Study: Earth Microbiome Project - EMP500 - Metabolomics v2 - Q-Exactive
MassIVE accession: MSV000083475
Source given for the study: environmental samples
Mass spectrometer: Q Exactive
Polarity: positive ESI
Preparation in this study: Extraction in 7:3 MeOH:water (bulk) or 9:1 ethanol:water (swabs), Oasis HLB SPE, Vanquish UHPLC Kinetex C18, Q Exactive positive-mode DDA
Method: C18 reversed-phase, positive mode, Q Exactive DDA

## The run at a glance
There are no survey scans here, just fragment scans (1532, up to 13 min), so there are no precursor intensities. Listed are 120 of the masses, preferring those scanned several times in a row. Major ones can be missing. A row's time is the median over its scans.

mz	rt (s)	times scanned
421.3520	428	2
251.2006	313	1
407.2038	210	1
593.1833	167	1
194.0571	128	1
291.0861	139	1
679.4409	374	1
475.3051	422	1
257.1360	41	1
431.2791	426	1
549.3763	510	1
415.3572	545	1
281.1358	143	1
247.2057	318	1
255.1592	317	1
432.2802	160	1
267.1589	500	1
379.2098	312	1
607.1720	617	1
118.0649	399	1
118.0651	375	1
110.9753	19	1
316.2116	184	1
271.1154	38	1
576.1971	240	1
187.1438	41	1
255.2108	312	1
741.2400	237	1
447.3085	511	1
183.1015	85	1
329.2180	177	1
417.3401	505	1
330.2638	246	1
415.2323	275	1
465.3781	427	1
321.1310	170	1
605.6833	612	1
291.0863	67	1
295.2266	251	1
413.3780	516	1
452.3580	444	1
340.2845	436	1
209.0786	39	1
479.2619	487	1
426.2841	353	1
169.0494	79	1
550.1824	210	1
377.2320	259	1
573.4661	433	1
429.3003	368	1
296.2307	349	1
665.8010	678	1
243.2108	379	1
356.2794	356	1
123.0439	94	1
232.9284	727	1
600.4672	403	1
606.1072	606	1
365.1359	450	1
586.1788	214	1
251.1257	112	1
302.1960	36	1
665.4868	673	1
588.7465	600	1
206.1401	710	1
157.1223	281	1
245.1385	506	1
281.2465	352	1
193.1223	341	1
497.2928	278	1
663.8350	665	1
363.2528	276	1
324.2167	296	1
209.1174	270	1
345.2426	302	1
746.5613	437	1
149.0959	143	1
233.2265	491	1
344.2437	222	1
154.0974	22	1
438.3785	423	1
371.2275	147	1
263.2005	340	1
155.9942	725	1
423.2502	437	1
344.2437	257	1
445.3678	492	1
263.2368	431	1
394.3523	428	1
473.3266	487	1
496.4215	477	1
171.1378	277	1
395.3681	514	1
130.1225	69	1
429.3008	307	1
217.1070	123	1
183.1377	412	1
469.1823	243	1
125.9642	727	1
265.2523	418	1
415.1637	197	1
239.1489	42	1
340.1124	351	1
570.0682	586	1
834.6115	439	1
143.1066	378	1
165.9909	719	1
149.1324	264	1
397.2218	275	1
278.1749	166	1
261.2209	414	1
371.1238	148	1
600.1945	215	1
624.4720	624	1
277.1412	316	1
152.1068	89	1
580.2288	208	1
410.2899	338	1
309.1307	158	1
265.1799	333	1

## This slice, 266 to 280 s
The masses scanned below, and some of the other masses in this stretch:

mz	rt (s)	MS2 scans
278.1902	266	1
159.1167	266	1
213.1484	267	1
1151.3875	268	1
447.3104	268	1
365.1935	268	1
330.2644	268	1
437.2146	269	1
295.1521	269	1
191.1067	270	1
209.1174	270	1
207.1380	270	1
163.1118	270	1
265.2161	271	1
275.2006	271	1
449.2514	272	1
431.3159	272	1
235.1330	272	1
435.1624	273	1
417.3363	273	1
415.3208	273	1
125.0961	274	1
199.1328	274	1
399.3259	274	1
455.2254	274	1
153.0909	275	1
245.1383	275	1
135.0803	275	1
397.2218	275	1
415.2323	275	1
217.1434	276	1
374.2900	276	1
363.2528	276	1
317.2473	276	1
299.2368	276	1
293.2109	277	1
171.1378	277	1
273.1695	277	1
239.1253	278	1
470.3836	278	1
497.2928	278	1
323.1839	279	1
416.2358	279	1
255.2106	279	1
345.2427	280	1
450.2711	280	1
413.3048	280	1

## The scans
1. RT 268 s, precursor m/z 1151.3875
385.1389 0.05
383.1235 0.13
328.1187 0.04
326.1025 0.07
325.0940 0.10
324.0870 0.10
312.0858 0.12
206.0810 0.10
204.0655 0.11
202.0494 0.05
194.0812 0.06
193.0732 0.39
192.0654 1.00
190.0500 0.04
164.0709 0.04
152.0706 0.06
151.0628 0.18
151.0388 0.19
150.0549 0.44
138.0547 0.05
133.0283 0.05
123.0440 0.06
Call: By mass alone: 152.0706 C8H10NO2+, 138.0547 C7H8NO2+, 123.0440 C7H7O2+. No confident formula. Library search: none.

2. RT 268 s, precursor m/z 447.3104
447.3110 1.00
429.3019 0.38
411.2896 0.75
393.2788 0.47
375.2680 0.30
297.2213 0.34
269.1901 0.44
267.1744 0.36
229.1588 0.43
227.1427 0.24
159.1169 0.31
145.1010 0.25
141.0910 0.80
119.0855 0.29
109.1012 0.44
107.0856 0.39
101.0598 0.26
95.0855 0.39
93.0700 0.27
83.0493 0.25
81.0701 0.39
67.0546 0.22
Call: Composition C27H43O5+; not identified further.
Fragment ions:
67.0546 = C5H7+
81.0701 = C6H9+
83.0493 = C5H7O+
93.0700 = C7H9+
95.0855 = C7H11+
101.0598 = C5H9O2+
107.0856 = C8H11+
109.1012 = C8H13+
119.0855 = C9H11+
141.0910 = C8H13O2+
145.1010 = C11H13+
159.1169 = C12H15+
227.1427 = C16H19O+
229.1588 = C16H21O+
269.1901 = C19H25O+
297.2213 = C21H29O+
375.2680 = C27H35O+
393.2788 = C27H37O2+ (3 H2O lost)
411.2896 = C27H39O3+ (2 H2O lost)
447.3110 = C27H43O5+ precursor

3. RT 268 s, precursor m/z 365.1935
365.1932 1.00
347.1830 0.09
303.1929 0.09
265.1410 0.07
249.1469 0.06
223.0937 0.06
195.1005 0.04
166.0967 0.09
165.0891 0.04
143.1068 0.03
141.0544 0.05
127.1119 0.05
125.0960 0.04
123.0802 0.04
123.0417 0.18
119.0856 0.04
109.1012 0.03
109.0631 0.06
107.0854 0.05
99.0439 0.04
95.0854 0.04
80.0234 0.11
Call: Best ion formula, uncertain: C18H30NaO6+. This scan alone may not settle the call.
Fragment ions:
95.0854 = C7H11+
99.0439 = C5H7O2+
107.0854 = C8H11+
109.0631 = C5H10NaO+
109.1012 = C8H13+
119.0856 = C9H11+
123.0417 = C5H8NaO2+
123.0802 = C8H11O+
125.0960 = C8H13O+
127.1119 = C8H15O+
141.0544 = C7H9O3+
143.1068 = C8H15O2+
165.0891 = C8H14NaO2+
223.0937 = C10H16NaO4+
249.1469 = C13H22NaO3+
265.1410 = C13H22NaO4+
303.1929 = C17H28NaO3+ (CH2O3 lost)
347.1830 = C18H28NaO5+ (H2O lost)
365.1932 = C18H30NaO6+ precursor

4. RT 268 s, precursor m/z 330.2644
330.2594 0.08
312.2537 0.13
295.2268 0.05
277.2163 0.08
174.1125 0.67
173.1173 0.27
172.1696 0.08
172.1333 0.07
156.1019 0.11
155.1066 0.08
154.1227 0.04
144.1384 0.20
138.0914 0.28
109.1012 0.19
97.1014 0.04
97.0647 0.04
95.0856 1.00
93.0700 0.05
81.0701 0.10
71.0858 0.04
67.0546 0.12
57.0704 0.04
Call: Best formula C18H35NO4 as [M+H]+; not identified further.
Fragment ions:
67.0546 = C5H7+
71.0858 = C5H11+
81.0701 = C6H9+
93.0700 = C7H9+
95.0856 = C7H11+
97.1014 = C7H13+
109.1012 = C8H13+
138.0914 = C8H12NO+
144.1384 = C8H18NO+
154.1227 = C9H16NO+
155.1066 = C9H15O2+
156.1019 = C8H14NO2+
172.1333 = C9H18NO2+
172.1696 = C10H22NO+
173.1173 = C9H17O3+
174.1125 = C8H16NO3+
277.2163 = C18H29O2+ (2 H2O + NH3 lost)
295.2268 = C18H31O3+ (H2O + NH3 lost)
312.2537 = C18H34NO3+ (H2O lost)

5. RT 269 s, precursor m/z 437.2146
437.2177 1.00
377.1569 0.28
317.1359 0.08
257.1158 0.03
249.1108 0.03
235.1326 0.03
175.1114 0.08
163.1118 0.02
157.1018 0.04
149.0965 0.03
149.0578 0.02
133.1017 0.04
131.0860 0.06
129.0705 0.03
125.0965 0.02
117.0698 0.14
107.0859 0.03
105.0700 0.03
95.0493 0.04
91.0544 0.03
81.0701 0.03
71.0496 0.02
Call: By mass alone: 163.1118 C11H15O+, 149.0965 C10H13O+, 133.1017 C10H13+, 131.0860 C10H11+, 125.0965 C8H13O+, 117.0698 C9H9+, 107.0859 C8H11+, 105.0700 C8H9+, 95.0493 C6H7O+, 91.0544 C7H7+, 81.0701 C6H9+, 71.0496 C4H7O+. No confident formula. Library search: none.

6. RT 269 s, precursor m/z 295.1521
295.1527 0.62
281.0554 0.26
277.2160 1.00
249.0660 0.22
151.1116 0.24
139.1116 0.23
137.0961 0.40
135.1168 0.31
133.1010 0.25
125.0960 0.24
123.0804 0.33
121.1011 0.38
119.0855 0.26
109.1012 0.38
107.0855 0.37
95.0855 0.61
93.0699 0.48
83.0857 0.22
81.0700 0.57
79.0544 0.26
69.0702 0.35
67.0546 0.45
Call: Best ion formula, uncertain: C14H24NaO5+.
Fragment ions:
67.0546 = C5H7+
69.0702 = C5H9+
79.0544 = C6H7+
81.0700 = C6H9+
83.0857 = C6H11+
93.0699 = C7H9+
95.0855 = C7H11+
107.0855 = C8H11+
109.1012 = C8H13+
119.0855 = C9H11+
123.0804 = C8H11O+
125.0960 = C8H13O+
133.1010 = C10H13+
135.1168 = C10H15+
137.0961 = C9H13O+
139.1116 = C9H15O+
151.1116 = C10H15O+
295.1527 = C14H24NaO5+ precursor

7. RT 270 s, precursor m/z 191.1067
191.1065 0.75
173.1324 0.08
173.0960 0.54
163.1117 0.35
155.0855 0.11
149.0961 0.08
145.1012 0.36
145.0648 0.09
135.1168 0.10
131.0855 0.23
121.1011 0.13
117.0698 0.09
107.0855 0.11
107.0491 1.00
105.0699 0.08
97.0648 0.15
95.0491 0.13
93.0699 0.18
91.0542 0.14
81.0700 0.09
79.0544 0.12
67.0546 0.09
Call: Composition C12H15O2+; not identified further.
Fragment ions:
67.0546 = C5H7+
79.0544 = C6H7+
81.0700 = C6H9+
91.0542 = C7H7+
93.0699 = C7H9+ (C5H6O2 lost)
95.0491 = C6H7O+ (C6H8O lost)
97.0648 = C6H9O+ (C6H6O lost)
105.0699 = C8H9+ (C4H6O2 lost)
107.0491 = C7H7O+ (C5H8O lost)
107.0855 = C8H11+ (C4H4O2 lost)
117.0698 = C9H9+ (C3H6O2 lost)
131.0855 = C10H11+ (C2H4O2 lost)
135.1168 = C10H15+ (C2O2 lost)
145.0648 = C10H9O+ (C2H6O lost)
145.1012 = C11H13+ (CH2O2 lost)
149.0961 = C10H13O+ (C2H2O lost)
155.0855 = C12H11+ (2 H2O lost)
163.1117 = C11H15O+ (CO lost)
173.0960 = C12H13O+ (H2O lost)
191.1065 = C12H15O2+ precursor

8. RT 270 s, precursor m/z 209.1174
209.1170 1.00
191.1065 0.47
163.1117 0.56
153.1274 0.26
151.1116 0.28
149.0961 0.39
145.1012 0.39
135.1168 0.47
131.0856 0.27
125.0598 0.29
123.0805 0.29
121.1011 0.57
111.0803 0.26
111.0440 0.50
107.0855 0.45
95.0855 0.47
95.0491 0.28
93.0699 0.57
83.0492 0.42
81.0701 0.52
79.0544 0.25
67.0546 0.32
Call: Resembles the [M+H-H2O]+ spectrum of 5-(6-Methyl-6-hydroxyheptyl)furan-2(5H)-one (CC(C)(O)CCCCCC1C=CC(=O)O1, m/z 195.1380); the precursor differs by +O -H2. (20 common, 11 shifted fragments) Ion formula C12H17O3+. The link is tentative.
Fragment ions:
67.0546 = C5H7+
79.0544 = C6H7+
81.0701 = C6H9+
83.0492 = C5H7O+
93.0699 = C7H9+
95.0491 = C6H7O+
95.0855 = C7H11+
107.0855 = C8H11+
111.0440 = C6H7O2+ (C6H10O lost)
111.0803 = C7H11O+ (C5H6O2 lost)
123.0805 = C8H11O+ (C4H6O2 lost)
125.0598 = C7H9O2+ (C5H8O lost)
131.0856 = C10H11+ (C2H6O3 lost)
135.1168 = C10H15+ (C2H2O3 lost)
149.0961 = C10H13O+ (C2H4O2 lost)
163.1117 = C11H15O+ (CH2O2 lost)
191.1065 = C12H15O2+ (H2O lost)
209.1170 = C12H17O3+ precursor

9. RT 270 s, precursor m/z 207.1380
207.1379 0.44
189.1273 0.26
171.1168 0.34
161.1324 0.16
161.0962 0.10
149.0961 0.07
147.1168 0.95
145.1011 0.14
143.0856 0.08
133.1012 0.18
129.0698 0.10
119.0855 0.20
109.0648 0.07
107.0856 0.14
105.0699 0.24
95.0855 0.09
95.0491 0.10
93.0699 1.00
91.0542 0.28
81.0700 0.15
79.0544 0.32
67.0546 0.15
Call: Composition C13H19O2+; not identified further.
Fragment ions:
67.0546 = C5H7+
79.0544 = C6H7+
81.0700 = C6H9+
91.0542 = C7H7+
93.0699 = C7H9+
95.0491 = C6H7O+
95.0855 = C7H11+
105.0699 = C8H9+
107.0856 = C8H11+
109.0648 = C7H9O+ (C6H10O lost)
119.0855 = C9H11+ (C4H8O2 lost)
129.0698 = C10H9+
133.1012 = C10H13+ (C3H6O2 lost)
143.0856 = C11H11+
145.1011 = C11H13+ (C2H6O2 lost)
147.1168 = C11H15+ (C2H4O2 lost)
149.0961 = C10H13O+ (C3H6O lost)
161.0962 = C11H13O+ (C2H6O lost)
161.1324 = C12H17+ (CH2O2 lost)
171.1168 = C13H15+ (2 H2O lost)
189.1273 = C13H17O+ (H2O lost)
207.1379 = C13H19O2+ precursor

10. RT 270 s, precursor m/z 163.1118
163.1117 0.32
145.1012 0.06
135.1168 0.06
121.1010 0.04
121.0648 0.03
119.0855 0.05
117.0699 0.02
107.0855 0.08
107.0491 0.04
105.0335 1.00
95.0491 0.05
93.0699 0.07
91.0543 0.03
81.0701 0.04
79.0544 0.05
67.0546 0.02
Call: Composition C11H15O+; not identified further.
Fragment ions:
79.0544 = C6H7+ (C5H8O lost)
93.0699 = C7H9+ (C4H6O lost)
95.0491 = C6H7O+ (C5H8 lost)
105.0335 = C7H5O+ (C4H10 lost)
107.0855 = C8H11+ (C3H4O lost)
119.0855 = C9H11+ (C2H4O lost)
135.1168 = C10H15+ (CO lost)
145.1012 = C11H13+ (H2O lost)
163.1117 = C11H15O+ precursor

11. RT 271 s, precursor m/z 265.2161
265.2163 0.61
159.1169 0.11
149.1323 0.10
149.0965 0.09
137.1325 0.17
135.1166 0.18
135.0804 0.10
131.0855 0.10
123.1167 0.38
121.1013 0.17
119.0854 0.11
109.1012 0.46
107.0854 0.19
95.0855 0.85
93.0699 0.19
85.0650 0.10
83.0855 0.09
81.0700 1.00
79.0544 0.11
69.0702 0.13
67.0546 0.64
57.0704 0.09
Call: Composition C17H29O2+; not identified further.
Fragment ions:
57.0704 = C4H9+
67.0546 = C5H7+
69.0702 = C5H9+
79.0544 = C6H7+
81.0700 = C6H9+
83.0855 = C6H11+
85.0650 = C5H9O+
93.0699 = C7H9+
95.0855 = C7H11+
107.0854 = C8H11+
109.1012 = C8H13+
119.0854 = C9H11+
123.1167 = C9H15+
131.0855 = C10H11+
135.0804 = C9H11O+
135.1166 = C10H15+
137.1325 = C10H17+
149.0965 = C10H13O+
149.1323 = C11H17+
265.2163 = C17H29O2+ precursor

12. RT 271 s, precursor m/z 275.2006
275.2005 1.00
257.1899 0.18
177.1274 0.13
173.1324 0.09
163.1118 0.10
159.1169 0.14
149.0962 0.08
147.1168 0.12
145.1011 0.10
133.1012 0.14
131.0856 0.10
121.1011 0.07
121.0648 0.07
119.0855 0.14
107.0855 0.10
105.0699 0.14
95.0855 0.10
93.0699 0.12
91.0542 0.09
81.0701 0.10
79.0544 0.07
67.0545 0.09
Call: Composition C18H27O2+; not identified further. Class: Fatty Acyls.
Fragment ions:
67.0545 = C5H7+
79.0544 = C6H7+
81.0701 = C6H9+
91.0542 = C7H7+
93.0699 = C7H9+
95.0855 = C7H11+
105.0699 = C8H9+
107.0855 = C8H11+
119.0855 = C9H11+
121.0648 = C8H9O+
131.0856 = C10H11+
133.1012 = C10H13+
145.1011 = C11H13+
147.1168 = C11H15+
149.0962 = C10H13O+
159.1169 = C12H15+
163.1118 = C11H15O+
173.1324 = C13H17+
177.1274 = C12H17O+ (C6H10O lost)
257.1899 = C18H25O+ (H2O lost)
275.2005 = C18H27O2+ precursor

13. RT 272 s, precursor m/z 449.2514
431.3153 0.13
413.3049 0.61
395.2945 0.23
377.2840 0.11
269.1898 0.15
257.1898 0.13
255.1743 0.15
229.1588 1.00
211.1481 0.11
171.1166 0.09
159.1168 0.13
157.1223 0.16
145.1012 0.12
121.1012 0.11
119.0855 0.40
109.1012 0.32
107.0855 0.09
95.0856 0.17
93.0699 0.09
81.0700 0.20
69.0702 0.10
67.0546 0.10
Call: Best ion formula, uncertain: C23H38NaO7+. This scan alone may not settle the call.
Fragment ions:
67.0546 = C5H7+
69.0702 = C5H9+
81.0700 = C6H9+
93.0699 = C7H9+
95.0856 = C7H11+
107.0855 = C8H11+
109.1012 = C8H13+
119.0855 = C9H11+
145.1012 = C11H13+
157.1223 = C9H17O2+
159.1168 = C12H15+
171.1166 = C13H15+
211.1481 = C16H19+
229.1588 = C16H21O+
257.1898 = C18H25O+

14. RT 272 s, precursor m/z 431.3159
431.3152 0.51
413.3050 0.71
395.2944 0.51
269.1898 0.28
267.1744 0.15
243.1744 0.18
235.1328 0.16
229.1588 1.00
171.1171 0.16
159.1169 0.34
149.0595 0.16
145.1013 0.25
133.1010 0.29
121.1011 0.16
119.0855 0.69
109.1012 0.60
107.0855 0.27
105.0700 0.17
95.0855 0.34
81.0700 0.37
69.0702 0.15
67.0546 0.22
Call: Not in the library, but it fragments like 9-acetyl-17-hydroxy-10,14-dimethyl-20-oxahexacyclo[11.9.0.0<2,10>.0<4,9>.0<14, 19>.0<19,21>]docosane (CC(=O)C12CCCCC1CC1C3CC4OC45CC(O)CCC5(C)C3CCC12C) offset by +44.0262 = +C2H4O. 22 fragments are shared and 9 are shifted. Likely C27H42O4, observed as [M+H]+. The formula is firmer than the structure.
Fragment ions:
67.0546 = C5H7+
81.0700 = C6H9+
95.0855 = C7H11+
105.0700 = C8H9+
107.0855 = C8H11+
109.1012 = C8H13+
119.0855 = C9H11+
133.1010 = C10H13+
145.1013 = C11H13+
159.1169 = C12H15+
171.1171 = C13H15+
229.1588 = C16H21O+
243.1744 = C17H23O+
269.1898 = C19H25O+
395.2944 = C27H39O2+ (2 H2O lost)
413.3050 = C27H41O3+ (H2O lost)
431.3152 = C27H43O4+ precursor

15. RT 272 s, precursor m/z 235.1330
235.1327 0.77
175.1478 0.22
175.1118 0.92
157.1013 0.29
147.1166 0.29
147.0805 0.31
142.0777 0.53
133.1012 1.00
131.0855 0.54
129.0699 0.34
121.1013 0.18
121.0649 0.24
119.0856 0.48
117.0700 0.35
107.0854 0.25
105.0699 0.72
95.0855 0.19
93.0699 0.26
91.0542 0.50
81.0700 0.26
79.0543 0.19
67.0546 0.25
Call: Level 3: related to the [M+H]+ ion of 1-Oxo-ibuprofen, CC(C)C(=O)c1ccc(C(C)C(=O)O)cc1, with +CH2 (+14.0157 Da). 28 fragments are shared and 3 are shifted. Ion C14H19O3+, neutral C14H18O3. The formula is firmer than the structure.
Fragment ions:
67.0546 = C5H7+
79.0543 = C6H7+
81.0700 = C6H9+
91.0542 = C7H7+
93.0699 = C7H9+
95.0855 = C7H11+
105.0699 = C8H9+
107.0854 = C8H11+
117.0700 = C9H9+
119.0856 = C9H11+
121.0649 = C8H9O+
129.0699 = C10H9+
131.0855 = C10H11+
133.1012 = C10H13+
142.0777 = C11H10+•
147.1166 = C11H15+ (C3H4O3 lost)
157.1013 = C12H13+ (C2H6O3 lost)
175.1118 = C12H15O+ (C2H4O2 lost)
235.1327 = C14H19O3+ precursor

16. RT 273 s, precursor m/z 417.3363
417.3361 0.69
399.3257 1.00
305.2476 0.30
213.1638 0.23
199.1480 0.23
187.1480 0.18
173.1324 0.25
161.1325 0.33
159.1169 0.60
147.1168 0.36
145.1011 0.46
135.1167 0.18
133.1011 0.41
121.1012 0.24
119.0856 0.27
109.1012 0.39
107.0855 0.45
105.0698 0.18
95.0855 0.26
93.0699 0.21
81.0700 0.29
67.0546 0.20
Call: Composition C27H45O3+; not identified further. Class: Steroids and steroid derivatives.
Fragment ions:
67.0546 = C5H7+
81.0700 = C6H9+
93.0699 = C7H9+
95.0855 = C7H11+
105.0698 = C8H9+
107.0855 = C8H11+
109.1012 = C8H13+
119.0856 = C9H11+
133.1011 = C10H13+
135.1167 = C10H15+
145.1011 = C11H13+
147.1168 = C11H15+
159.1169 = C12H15+
161.1325 = C12H17+
173.1324 = C13H17+
187.1480 = C14H19+
199.1480 = C15H19+
213.1638 = C16H21+
305.2476 = C20H33O2+
399.3257 = C27H43O2+ (H2O lost)
417.3361 = C27H45O3+ precursor

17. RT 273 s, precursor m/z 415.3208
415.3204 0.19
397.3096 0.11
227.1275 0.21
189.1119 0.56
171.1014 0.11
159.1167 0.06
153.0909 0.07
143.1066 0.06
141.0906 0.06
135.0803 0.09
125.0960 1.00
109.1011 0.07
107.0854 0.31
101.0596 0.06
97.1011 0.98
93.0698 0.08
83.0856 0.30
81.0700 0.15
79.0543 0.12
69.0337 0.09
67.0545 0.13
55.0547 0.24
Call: Composition C27H43O3+; not identified further.
Fragment ions:
55.0547 = C4H7+
67.0545 = C5H7+
69.0337 = C4H5O+
79.0543 = C6H7+
81.0700 = C6H9+
83.0856 = C6H11+
93.0698 = C7H9+
97.1011 = C7H13+
101.0596 = C5H9O2+
107.0854 = C8H11+
109.1011 = C8H13+
125.0960 = C8H13O+
135.0803 = C9H11O+
141.0906 = C8H13O2+
143.1066 = C8H15O2+
153.0909 = C9H13O2+
159.1167 = C12H15+
171.1014 = C9H15O3+
397.3096 = C27H41O2+ (H2O lost)
415.3204 = C27H43O3+ precursor

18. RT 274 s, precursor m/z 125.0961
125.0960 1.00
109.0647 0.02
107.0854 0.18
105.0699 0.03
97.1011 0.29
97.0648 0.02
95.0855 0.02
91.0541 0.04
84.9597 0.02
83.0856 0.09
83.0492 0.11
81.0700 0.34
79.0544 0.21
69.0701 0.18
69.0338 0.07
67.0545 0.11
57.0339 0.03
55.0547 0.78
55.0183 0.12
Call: Composition C8H13O+; not identified further.
Fragment ions:
55.0183 = C3H3O+ (C5H10 lost)
55.0547 = C4H7+ (C4H6O lost)
67.0545 = C5H7+ (C3H6O lost)
69.0338 = C4H5O+ (C4H8 lost)
69.0701 = C5H9+ (C3H4O lost)
79.0544 = C6H7+ (C2H6O lost)
81.0700 = C6H9+ (C2H4O lost)
83.0492 = C5H7O+ (C3H6 lost)
83.0856 = C6H11+ (C2H2O lost)
91.0541 = C7H7+
97.1011 = C7H13+ (CO lost)
107.0854 = C8H11+ (H2O lost)
125.0960 = C8H13O+ precursor

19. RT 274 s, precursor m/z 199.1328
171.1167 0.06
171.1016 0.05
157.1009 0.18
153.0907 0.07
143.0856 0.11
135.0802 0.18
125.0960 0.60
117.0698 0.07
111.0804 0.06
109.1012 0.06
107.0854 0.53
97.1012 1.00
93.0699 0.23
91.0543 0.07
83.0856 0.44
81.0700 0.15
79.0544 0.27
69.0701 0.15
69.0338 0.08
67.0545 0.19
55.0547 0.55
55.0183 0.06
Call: Composition C11H19O3+; not identified further.
Fragment ions:
55.0183 = C3H3O+
55.0547 = C4H7+
67.0545 = C5H7+
69.0338 = C4H5O+
69.0701 = C5H9+
79.0544 = C6H7+
81.0700 = C6H9+
83.0856 = C6H11+
91.0543 = C7H7+
93.0699 = C7H9+
97.1012 = C7H13+
107.0854 = C8H11+ (C3H8O3 lost)
109.1012 = C8H13+ (C3H6O3 lost)
111.0804 = C7H11O+ (C4H8O2 lost)
117.0698 = C9H9+
125.0960 = C8H13O+ (C3H6O2 lost)
135.0802 = C9H11O+
153.0907 = C9H13O2+ (C2H6O lost)
171.1016 = C9H15O3+ (C2H4 lost)

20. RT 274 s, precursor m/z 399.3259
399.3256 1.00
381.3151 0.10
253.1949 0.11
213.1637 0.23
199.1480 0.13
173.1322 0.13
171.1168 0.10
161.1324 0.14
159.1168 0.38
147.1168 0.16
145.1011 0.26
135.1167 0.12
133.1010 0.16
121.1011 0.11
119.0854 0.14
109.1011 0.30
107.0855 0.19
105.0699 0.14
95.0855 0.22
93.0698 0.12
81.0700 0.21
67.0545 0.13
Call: Composition C27H43O2+; not identified further. Class: Steroids and steroid derivatives.
Fragment ions:
67.0545 = C5H7+
81.0700 = C6H9+
93.0698 = C7H9+
95.0855 = C7H11+
105.0699 = C8H9+
107.0855 = C8H11+
109.1011 = C8H13+
119.0854 = C9H11+
133.1010 = C10H13+
135.1167 = C10H15+
145.1011 = C11H13+
147.1168 = C11H15+
159.1168 = C12H15+
161.1324 = C12H17+
171.1168 = C13H15+
173.1322 = C13H17+
199.1480 = C15H19+
213.1637 = C16H21+
253.1949 = C19H25+
381.3151 = C27H41O+ (H2O lost)
399.3256 = C27H43O2+ precursor

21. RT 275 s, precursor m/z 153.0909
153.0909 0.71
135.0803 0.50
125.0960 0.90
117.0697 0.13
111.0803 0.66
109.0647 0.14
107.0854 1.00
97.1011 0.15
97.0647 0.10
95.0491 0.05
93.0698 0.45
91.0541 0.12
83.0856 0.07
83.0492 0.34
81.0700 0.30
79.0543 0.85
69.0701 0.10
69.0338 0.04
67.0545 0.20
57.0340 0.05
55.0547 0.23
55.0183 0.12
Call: Composition C9H13O2+; not identified further.
Fragment ions:
55.0183 = C3H3O+ (C6H10O lost)
55.0547 = C4H7+ (C5H6O2 lost)
57.0340 = C3H5O+ (C6H8O lost)
67.0545 = C5H7+ (C4H6O2 lost)
69.0701 = C5H9+ (C4H4O2 lost)
79.0543 = C6H7+ (C3H6O2 lost)
81.0700 = C6H9+ (C3H4O2 lost)
83.0492 = C5H7O+ (C4H6O lost)
83.0856 = C6H11+ (C3H2O2 lost)
91.0541 = C7H7+ (C2H6O2 lost)
93.0698 = C7H9+ (C2H4O2 lost)
95.0491 = C6H7O+ (C3H6O lost)
97.0647 = C6H9O+ (C3H4O lost)
97.1011 = C7H13+ (C2O2 lost)
107.0854 = C8H11+ (CH2O2 lost)
109.0647 = C7H9O+ (C2H4O lost)
111.0803 = C7H11O+ (C2H2O lost)
117.0697 = C9H9+ (2 H2O lost)
125.0960 = C8H13O+ (CO lost)
135.0803 = C9H11O+ (H2O lost)
153.0909 = C9H13O2+ precursor

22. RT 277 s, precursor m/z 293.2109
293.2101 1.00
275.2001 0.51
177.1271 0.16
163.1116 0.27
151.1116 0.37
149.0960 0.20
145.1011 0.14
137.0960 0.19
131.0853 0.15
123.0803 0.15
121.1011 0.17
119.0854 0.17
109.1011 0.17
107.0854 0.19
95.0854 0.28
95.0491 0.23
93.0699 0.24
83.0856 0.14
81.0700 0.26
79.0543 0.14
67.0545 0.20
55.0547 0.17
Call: Composition C18H29O3+; not identified further. Class: Fatty Acyls.
Fragment ions:
55.0547 = C4H7+
67.0545 = C5H7+
79.0543 = C6H7+
81.0700 = C6H9+
83.0856 = C6H11+
93.0699 = C7H9+
95.0491 = C6H7O+
95.0854 = C7H11+
107.0854 = C8H11+
109.1011 = C8H13+
119.0854 = C9H11+
123.0803 = C8H11O+
131.0853 = C10H11+
137.0960 = C9H13O+
145.1011 = C11H13+
149.0960 = C10H13O+
151.1116 = C10H15O+
163.1116 = C11H15O+
177.1271 = C12H17O+
275.2001 = C18H27O2+ (H2O lost)
293.2101 = C18H29O3+ precursor

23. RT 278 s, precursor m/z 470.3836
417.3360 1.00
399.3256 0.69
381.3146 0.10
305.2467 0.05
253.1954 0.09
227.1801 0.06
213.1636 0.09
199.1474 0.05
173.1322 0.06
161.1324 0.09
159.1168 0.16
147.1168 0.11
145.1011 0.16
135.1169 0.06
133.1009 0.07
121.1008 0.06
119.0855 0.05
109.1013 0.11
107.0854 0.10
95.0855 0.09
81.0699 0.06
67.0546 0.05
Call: Latimerol, CC(CCCC(CO)CO)C1CCC2C3C(O)CC4CC(O)CCC4(C)C3CC(O)C12C or a close isomer (C27H48O5, [M+NH4]+). Class: Steroids and steroid derivatives.
Ranked candidates for C27H48O5 [M+NH4]+:
Latimerol, CC(CCCC(CO)CO)C1CCC2C3C(O)CC4CC(O)CCC4(C)C3CC(O)C12C, p=0.14
something else, p=0.86
Fragment ions:
67.0546 = C5H7+
81.0699 = C6H9+
95.0855 = C7H11+
107.0854 = C8H11+
109.1013 = C8H13+
119.0855 = C9H11+
133.1009 = C10H13+
135.1169 = C10H15+
145.1011 = C11H13+
147.1168 = C11H15+
159.1168 = C12H15+
161.1324 = C12H17+
173.1322 = C13H17+
199.1474 = C15H19+
213.1636 = C16H21+
227.1801 = C17H23+
253.1954 = C19H25+
381.3146 = C27H41O+
399.3256 = C27H43O2+
417.3360 = C27H45O3+ (2 H2O + NH3 lost)

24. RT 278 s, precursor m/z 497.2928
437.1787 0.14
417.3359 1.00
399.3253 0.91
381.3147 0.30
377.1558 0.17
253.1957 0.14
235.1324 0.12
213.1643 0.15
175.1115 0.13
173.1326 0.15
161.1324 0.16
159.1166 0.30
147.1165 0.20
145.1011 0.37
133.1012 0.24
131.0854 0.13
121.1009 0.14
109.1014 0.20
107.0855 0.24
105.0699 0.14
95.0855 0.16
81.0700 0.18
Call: Composition C27H45O6S+; not identified further.
Fragment ions:
81.0700 = C6H9+
95.0855 = C7H11+
105.0699 = C8H9+
107.0855 = C8H11+
109.1014 = C8H13+
131.0854 = C10H11+
133.1012 = C10H13+
145.1011 = C11H13+
147.1165 = C11H15+
159.1166 = C12H15+
161.1324 = C12H17+
173.1326 = C13H17+
175.1115 = C12H15O+
213.1643 = C16H21+
235.1324 = C14H19O3+
253.1957 = C19H25+
399.3253 = C27H43O2+ (H2O4S lost)
417.3359 = C27H45O3+ (SO3 lost)

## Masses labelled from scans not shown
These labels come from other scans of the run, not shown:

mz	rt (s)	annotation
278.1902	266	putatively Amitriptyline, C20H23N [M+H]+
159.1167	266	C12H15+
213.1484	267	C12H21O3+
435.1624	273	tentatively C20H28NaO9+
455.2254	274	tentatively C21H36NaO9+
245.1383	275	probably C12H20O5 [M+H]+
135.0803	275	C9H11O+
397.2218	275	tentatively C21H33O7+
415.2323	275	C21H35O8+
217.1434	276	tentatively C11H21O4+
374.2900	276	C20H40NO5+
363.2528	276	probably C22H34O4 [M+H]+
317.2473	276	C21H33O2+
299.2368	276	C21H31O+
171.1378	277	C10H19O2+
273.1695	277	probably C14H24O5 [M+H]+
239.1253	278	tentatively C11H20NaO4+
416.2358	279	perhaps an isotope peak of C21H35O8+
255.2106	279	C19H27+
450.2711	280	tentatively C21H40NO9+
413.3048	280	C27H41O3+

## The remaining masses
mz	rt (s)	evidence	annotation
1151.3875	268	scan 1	unknown
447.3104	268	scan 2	C27H43O5+
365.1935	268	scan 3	tentatively C18H30NaO6+
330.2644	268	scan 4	probably C18H35NO4 [M+H]+
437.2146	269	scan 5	unknown
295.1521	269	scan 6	tentatively C14H24NaO5+
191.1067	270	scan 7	C12H15O2+
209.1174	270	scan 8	C12H17O3+
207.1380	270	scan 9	C13H19O2+
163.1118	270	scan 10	C11H15O+
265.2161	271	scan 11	C17H29O2+
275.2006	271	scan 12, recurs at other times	C18H27O2+ (perhaps background, or a peak's tail)
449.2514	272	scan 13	tentatively C23H38NaO7+
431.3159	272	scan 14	probably C27H42O4 [M+H]+
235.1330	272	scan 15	probably C14H18O3 [M+H]+
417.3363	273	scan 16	C27H45O3+
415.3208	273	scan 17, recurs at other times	C27H43O3+ (perhaps background, or a peak's tail)
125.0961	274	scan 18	C8H13O+
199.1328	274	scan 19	C11H19O3+
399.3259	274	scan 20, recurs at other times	C27H43O2+ (perhaps background, or a peak's tail)
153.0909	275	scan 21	C9H13O2+
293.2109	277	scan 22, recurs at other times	C18H29O3+ (perhaps background, or a peak's tail)
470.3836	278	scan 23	Latimerol or an isomer, C27H48O5 [M+NH4]+
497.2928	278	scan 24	C27H45O6S+
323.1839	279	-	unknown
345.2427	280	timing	probably [M+H-H2O]+ of the molecule that gives 363.2528 (C22H34O4)

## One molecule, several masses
- At 276 s, 2 masses probably come from one molecule, C22H34O4: 363.2528 [M+H]+ and 345.2427 [M+H-H2O]+.